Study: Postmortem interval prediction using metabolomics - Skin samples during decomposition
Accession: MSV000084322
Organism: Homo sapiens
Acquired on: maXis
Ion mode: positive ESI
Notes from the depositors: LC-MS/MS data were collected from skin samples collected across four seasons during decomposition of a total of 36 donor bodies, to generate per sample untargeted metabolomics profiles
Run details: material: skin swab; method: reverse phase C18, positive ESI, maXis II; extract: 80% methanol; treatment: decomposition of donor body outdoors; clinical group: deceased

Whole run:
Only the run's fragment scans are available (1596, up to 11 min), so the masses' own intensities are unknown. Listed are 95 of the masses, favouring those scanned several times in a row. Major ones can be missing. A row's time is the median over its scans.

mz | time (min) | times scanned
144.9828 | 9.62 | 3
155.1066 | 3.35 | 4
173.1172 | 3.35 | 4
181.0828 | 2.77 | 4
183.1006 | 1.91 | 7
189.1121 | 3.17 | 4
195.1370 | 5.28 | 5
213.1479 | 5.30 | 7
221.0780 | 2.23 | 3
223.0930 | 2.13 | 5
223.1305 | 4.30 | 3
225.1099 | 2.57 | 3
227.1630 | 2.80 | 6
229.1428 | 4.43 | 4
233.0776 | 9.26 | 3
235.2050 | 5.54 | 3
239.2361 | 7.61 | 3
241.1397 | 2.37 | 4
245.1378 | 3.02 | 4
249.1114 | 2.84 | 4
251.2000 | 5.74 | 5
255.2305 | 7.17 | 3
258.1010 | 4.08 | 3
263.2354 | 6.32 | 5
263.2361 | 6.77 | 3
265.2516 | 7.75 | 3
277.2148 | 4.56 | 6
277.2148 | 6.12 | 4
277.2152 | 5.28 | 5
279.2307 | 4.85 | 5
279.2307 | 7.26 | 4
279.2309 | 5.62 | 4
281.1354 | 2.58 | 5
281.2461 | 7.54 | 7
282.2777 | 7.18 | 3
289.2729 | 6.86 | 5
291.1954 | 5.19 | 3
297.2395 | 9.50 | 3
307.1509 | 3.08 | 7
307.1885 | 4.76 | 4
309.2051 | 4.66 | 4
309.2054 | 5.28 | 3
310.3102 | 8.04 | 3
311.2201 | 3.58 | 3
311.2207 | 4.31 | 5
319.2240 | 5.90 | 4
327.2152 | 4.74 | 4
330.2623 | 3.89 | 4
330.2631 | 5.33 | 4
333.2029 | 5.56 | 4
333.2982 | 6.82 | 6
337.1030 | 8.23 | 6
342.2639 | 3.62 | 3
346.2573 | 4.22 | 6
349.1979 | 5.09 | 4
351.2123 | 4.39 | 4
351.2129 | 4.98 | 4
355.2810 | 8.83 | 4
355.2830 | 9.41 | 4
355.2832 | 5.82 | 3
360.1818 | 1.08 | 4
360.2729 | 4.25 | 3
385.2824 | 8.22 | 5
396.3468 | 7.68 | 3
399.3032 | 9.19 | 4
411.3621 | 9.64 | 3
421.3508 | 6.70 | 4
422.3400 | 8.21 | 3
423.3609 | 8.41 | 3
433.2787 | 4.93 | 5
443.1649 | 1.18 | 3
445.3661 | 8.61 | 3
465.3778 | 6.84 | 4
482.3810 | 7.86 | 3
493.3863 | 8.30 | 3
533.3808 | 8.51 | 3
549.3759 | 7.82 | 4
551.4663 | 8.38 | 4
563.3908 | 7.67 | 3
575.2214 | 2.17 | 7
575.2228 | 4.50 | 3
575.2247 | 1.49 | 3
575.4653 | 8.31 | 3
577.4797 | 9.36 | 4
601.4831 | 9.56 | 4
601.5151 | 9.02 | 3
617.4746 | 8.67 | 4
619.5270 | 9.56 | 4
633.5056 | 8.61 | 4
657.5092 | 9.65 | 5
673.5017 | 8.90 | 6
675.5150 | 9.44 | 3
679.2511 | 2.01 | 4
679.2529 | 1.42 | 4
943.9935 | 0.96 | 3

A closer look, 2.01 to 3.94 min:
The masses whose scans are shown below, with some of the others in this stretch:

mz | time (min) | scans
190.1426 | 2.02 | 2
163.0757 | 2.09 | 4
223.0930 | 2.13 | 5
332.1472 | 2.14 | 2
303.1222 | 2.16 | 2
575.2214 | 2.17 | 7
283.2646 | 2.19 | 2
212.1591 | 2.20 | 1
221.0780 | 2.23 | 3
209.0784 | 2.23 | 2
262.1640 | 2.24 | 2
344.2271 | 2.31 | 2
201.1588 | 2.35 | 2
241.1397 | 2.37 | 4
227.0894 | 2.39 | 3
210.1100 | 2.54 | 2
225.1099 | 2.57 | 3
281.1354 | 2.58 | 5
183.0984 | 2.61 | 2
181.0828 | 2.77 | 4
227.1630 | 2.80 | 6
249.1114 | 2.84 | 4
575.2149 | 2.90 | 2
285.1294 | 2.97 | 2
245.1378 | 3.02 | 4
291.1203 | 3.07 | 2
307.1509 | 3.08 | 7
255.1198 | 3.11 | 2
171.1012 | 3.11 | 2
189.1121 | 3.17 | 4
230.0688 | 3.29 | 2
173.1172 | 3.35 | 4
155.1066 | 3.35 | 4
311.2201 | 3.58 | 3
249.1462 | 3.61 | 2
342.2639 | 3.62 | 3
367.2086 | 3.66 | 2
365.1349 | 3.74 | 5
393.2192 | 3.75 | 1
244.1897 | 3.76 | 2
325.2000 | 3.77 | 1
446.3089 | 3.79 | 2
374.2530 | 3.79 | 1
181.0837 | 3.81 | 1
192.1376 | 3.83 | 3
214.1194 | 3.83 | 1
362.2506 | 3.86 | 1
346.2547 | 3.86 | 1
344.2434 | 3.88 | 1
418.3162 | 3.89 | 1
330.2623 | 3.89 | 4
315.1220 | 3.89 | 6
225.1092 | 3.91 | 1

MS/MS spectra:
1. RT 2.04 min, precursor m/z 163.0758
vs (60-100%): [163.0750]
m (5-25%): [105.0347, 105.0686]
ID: C10H11O2+; most likely C10H10O2 as [M+H]+. No structure assigned. This scan alone may not settle the call. (p = 0.90).
Assigned peaks: 105.0347 C7H5O+; 105.0686 C8H9+; 163.0750 precursor
Possible structures for C10H10O2 [M+H]+ (probability): Benzoylacetone, CC(=O)CC(=O)c1ccccc1: 0.35; Allyl benzoate, C=CCOC(=O)c1ccccc1: 0.16; 1-(7-methoxycyclohepta-1,3,4,6-tetraen-1-yl)ethanone, COC1=CC=C=CC=C1C(C)=O: 0.07; other: 0.42

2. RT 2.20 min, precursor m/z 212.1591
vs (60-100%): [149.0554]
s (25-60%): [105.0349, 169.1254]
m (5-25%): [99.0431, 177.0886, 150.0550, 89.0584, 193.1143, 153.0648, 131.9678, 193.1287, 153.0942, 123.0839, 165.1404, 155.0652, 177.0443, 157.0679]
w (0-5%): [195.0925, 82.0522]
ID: By mass alone: 89.0584 C4H9O2+. No confident formula. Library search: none.

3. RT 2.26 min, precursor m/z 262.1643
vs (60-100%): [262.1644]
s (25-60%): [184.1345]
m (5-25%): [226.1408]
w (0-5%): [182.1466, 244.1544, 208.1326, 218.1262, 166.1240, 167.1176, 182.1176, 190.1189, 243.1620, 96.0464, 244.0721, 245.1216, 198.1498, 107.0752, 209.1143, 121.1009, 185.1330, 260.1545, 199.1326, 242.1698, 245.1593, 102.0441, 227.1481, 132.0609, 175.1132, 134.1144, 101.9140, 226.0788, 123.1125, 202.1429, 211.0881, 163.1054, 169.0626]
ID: Tentative composition C12H24NO5+. (p = 0.54).
Assigned peaks: 121.1009 C9H13+; 166.1240 C10H16NO+; 182.1176 C10H16NO2+; 184.1345 C10H18NO2+; 198.1498 C11H20NO2+; 199.1326 C11H19O3+; 208.1326 C12H18NO2+; 244.1544 C12H22NO4+; 262.1644 precursor
Possible structures for C12H23NO5 [M+H]+ (probability): CC(=O)NC(=C(O)C(O)CCO)C(O)C(C)(C)C: 0.10; CC(=O)NC1C(O)C(O)C(CO)OC1C(C)(C)C: 0.05; CC(=O)NC1C(O)OC(CO)C(C(C)(C)C)C1O: 0.03; other: 0.82

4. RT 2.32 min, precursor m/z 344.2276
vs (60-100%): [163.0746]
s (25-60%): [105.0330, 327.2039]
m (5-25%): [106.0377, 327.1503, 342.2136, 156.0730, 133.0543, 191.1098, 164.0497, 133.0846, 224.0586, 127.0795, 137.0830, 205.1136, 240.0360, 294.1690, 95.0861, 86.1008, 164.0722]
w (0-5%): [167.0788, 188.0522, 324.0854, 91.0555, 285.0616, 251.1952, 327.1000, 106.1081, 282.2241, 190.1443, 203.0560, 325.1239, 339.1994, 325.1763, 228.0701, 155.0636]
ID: Likely heptaethylene glycol, OCCOCCOCCOCCOCCOCCOCCO (C14H30O8, [M+NH4]+). (p = 0.86). Likely class: Organooxygen compounds. This scan alone may not settle the call.
Assigned peaks: 91.0555 C7H7+; 95.0861 C7H11+; 105.0330 C7H5O+; 133.0846 C6H13O3+ (piece *CCOCCOCCO); 163.0746 C10H11O2+; 164.0722 C9H10NO2+; 327.2039 C14H31O8+
Possible structures for C14H30O8 [M+NH4]+ (probability): heptaethylene glycol, OCCOCCOCCOCCOCCOCCOCCO: 0.86; other: 0.14

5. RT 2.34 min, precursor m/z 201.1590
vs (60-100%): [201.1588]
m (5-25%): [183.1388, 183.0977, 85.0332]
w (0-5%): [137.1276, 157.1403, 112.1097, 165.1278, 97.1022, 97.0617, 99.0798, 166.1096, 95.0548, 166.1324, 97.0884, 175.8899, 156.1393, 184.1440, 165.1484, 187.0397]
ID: Losses from the precursor: CH3NO to 156.1393. By mass alone: 97.1022 C7H13+. No confident formula. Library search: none.

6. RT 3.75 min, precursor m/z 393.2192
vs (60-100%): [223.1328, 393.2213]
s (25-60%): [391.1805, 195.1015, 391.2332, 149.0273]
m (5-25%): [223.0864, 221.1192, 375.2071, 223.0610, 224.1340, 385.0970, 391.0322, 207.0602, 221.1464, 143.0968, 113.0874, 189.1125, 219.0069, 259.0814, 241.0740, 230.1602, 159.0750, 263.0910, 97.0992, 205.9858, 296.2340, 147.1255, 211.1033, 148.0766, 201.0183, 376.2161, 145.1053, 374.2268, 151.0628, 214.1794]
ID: Losses from the precursor: H2O to 375.2071. By mass alone: 147.1255 C5H15N4O+. No confident formula. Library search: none.

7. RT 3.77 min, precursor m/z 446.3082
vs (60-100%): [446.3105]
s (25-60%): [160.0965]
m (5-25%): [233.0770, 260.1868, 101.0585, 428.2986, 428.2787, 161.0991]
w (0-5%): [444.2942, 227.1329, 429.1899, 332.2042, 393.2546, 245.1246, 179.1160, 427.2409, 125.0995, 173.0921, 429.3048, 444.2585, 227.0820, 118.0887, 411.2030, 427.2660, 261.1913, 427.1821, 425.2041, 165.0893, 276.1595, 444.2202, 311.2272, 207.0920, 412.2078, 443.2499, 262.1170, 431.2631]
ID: Losses from the precursor: H2O to 428.2986. Ranked ion formulas (unconfirmed): C21H45NNaO7+, score 0.29. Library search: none.

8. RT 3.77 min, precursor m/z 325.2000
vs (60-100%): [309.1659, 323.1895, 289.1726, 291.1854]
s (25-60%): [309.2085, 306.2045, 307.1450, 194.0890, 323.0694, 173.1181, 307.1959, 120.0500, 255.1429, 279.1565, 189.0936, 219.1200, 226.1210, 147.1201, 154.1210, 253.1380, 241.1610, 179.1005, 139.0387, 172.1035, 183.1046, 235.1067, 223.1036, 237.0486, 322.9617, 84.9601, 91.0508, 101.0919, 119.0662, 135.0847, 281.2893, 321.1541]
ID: Tentative composition C18H29O5+. This scan alone may not settle the call. Some main peaks are unassigned, so the spectrum may be mixed.

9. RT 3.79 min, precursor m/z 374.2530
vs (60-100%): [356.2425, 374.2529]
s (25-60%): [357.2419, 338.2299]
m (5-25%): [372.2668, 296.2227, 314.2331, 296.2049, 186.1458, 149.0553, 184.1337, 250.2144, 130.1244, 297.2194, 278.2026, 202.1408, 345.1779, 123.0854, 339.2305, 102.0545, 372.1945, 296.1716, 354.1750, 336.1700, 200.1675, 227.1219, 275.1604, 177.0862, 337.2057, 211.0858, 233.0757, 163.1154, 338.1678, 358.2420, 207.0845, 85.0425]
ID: Tentative composition C19H36NO6+. (p = 0.54).
Assigned peaks: 102.0545 C4H8NO2+; 130.1244 C7H16NO+; 184.1337 C10H18NO2+; 207.0845 C8H15O6+; 250.2144 C16H28NO+; 296.2049 C13H30NO6+; 296.2227 C17H30NO3+; 314.2331 C17H32NO4+; 338.2299 C19H32NO4+; 356.2425 C19H34NO5+; 374.2529 precursor

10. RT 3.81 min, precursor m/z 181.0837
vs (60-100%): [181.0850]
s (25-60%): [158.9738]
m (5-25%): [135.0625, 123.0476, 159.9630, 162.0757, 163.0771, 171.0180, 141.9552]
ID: Tentative composition C10H13O3+. This scan alone may not settle the call.

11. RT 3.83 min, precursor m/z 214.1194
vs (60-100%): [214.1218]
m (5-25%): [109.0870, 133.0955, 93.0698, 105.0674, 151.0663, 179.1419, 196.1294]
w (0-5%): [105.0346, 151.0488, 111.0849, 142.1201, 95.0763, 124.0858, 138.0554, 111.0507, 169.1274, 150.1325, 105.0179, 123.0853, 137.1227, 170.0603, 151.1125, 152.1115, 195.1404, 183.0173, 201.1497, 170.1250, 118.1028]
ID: Ion formula C12H17NNaO+; adduct and structure open. This ion alone may not settle the call.

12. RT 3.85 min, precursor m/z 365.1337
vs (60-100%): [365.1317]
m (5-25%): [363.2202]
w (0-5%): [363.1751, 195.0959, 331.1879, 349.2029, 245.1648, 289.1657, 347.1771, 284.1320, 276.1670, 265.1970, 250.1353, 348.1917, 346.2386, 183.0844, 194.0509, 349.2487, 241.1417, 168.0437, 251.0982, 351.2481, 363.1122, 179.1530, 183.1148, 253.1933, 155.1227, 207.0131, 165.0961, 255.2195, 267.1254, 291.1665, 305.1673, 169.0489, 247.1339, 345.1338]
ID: Ion formula C20H22NaO5+; adduct and structure open. This ion alone may not settle the call.

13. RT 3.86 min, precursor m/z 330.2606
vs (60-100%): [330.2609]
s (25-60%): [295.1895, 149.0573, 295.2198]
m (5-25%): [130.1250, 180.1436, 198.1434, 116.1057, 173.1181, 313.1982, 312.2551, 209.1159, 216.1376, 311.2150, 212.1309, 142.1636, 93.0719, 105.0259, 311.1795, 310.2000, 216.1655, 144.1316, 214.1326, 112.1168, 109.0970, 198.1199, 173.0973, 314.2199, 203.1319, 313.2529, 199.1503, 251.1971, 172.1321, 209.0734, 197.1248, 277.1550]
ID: Tentative composition C18H36NO4+. This scan alone may not settle the call. Some main peaks are unassigned, so the spectrum may be mixed.

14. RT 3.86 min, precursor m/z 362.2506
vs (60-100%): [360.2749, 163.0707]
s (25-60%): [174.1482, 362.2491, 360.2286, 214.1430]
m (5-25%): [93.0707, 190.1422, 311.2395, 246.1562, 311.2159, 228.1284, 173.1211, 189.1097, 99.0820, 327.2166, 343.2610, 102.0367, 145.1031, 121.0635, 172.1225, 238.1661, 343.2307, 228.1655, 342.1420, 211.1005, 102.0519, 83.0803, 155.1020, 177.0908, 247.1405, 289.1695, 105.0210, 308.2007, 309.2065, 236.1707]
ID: Losses from the precursor: H2O + NH3 to 327.2166. By mass alone: 99.0820 C6H11O+, 93.0707 C7H9+. No confident formula. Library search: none.

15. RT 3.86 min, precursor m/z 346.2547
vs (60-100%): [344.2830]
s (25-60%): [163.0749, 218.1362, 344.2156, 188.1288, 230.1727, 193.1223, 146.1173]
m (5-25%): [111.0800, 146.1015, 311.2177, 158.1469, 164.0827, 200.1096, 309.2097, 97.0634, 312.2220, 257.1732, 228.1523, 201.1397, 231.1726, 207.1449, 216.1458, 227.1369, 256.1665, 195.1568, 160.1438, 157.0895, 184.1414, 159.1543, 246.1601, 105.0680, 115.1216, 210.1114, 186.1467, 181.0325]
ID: Tentative composition C18H36NO5+. This ion alone may not settle the call.

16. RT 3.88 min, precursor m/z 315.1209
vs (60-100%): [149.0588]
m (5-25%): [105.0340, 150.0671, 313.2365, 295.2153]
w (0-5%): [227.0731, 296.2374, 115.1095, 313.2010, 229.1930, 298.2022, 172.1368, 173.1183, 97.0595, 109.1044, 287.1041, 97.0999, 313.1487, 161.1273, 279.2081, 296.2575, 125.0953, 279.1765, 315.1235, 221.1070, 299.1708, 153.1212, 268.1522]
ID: C18H19O5+; most likely C18H18O5 as [M+H]+. No structure assigned. This scan alone may not settle the call. (p = 0.76).
Assigned peaks: 105.0340 C7H5O+; 149.0588 C9H9O2+; 315.1235 precursor
Possible structures for C18H18O5 [M+H]+ (probability): Diethylene glycol dibenzoate, O=C(OCCOCCOC(=O)c1ccccc1)c1ccccc1: 0.31; other: 0.69

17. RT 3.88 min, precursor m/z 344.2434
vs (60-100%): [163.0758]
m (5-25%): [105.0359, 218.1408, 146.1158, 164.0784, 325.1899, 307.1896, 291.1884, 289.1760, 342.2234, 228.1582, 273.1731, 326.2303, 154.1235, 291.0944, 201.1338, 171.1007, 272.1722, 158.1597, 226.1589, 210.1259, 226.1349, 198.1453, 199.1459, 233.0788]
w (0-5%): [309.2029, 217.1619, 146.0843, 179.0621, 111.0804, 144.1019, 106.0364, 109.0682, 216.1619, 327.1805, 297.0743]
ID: Tentative composition C18H34NO5+. The call may need more than this one scan. (p = 0.53).
Assigned peaks: 111.0804 C7H11O+; 154.1235 C9H16NO+; 163.0758 C10H11O2+; 171.1007 C9H15O3+; 216.1619 C11H22NO3+; 218.1408 C10H20NO4+; 226.1589 C16H20N+; 228.1582 C12H22NO3+; 309.2029 C18H29O4+; 326.2303 C18H32NO4+

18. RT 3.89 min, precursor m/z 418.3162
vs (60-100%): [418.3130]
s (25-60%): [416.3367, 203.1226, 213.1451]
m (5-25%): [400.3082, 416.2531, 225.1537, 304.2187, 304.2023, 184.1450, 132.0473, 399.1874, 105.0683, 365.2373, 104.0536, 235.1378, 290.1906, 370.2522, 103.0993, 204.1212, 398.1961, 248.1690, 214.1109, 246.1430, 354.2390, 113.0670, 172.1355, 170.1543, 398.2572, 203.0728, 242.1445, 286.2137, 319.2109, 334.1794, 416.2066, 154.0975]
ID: Losses from the precursor: H2O to 400.3082. By mass alone: 103.0993 C3H11N4+. No confident formula. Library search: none.

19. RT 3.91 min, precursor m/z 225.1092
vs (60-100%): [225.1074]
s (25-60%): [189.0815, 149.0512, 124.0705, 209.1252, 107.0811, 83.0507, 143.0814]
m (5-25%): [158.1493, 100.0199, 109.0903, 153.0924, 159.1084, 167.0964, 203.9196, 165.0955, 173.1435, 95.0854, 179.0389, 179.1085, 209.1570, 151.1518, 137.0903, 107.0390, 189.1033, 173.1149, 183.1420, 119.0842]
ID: Ion formula C10H18NaO4+; adduct and structure open. This ion alone may not settle the call. Some main peaks are unassigned, so the spectrum may be mixed.

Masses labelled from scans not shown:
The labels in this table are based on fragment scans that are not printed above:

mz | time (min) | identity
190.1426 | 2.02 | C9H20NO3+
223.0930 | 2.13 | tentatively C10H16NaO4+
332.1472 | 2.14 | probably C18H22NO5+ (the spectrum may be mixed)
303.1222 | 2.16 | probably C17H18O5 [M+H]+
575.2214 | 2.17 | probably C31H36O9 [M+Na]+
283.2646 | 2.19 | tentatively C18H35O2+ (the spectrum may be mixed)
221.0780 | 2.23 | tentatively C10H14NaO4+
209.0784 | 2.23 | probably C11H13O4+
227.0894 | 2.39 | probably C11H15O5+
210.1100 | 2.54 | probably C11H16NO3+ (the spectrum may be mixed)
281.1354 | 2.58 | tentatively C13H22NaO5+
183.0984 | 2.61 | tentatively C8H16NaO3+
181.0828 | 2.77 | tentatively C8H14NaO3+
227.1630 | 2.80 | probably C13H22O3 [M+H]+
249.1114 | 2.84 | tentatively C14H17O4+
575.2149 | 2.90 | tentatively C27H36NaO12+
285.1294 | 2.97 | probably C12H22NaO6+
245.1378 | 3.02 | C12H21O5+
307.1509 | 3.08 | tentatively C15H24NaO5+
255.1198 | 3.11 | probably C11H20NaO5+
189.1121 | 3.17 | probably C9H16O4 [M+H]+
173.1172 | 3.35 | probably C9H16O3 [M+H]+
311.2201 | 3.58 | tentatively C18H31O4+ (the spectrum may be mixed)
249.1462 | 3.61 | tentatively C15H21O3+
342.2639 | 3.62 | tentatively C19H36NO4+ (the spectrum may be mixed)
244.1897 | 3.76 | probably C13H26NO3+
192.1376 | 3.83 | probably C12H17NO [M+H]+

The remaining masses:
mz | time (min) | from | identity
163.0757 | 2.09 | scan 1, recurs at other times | probably C10H10O2 [M+H]+ (perhaps background, or a peak's tail)
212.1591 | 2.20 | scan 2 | unlabelled
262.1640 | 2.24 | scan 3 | tentatively C12H24NO5+
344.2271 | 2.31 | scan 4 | likely heptaethylene glycol, C14H30O8 [M+NH4]+, usually a lab contaminant
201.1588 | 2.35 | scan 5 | unlabelled
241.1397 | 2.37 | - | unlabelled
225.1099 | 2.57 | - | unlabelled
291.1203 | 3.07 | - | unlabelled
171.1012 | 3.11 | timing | probably [M+H-H2O]+ of the molecule that gives 189.1121 (C9H16O4)
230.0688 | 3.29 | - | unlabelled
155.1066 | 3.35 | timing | probably [M+H-H2O]+ of the molecule that gives 173.1172 (C9H16O3)
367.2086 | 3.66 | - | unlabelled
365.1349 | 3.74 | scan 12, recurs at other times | probably C20H22NaO5+ (perhaps background, or a peak's tail)
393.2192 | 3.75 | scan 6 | unlabelled
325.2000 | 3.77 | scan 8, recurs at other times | tentatively C18H29O5+ (the spectrum may be mixed) (perhaps background, or a peak's tail)
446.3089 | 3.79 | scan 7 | unlabelled
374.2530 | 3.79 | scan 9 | tentatively C19H36NO6+
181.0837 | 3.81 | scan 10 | tentatively C10H13O3+
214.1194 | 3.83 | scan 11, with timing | probably [M+Na]+ of the molecule that gives 192.1376 (C12H17NO)
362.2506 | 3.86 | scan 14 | unlabelled
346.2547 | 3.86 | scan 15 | tentatively C18H36NO5+
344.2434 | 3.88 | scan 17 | tentatively C18H34NO5+
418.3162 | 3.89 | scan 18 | unlabelled
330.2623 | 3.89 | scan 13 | tentatively C18H36NO4+ (the spectrum may be mixed)
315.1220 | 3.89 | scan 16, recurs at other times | probably C18H18O5 [M+H]+ (perhaps background, or a peak's tail)
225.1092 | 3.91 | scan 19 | probably C10H18NaO4+ (the spectrum may be mixed)

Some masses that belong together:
- At 3.17 min, 2 masses probably come from one molecule, C9H16O4: 189.1121 [M+H]+ and 171.1012 [M+H-H2O]+.
- At 3.35 min, 2 masses probably come from one molecule, C9H16O3: 173.1172 [M+H]+ and 155.1066 [M+H-H2O]+.
- At 3.83 min, 2 masses probably come from one molecule, C12H17NO: 192.1376 [M+H]+ and 214.1194 [M+Na]+.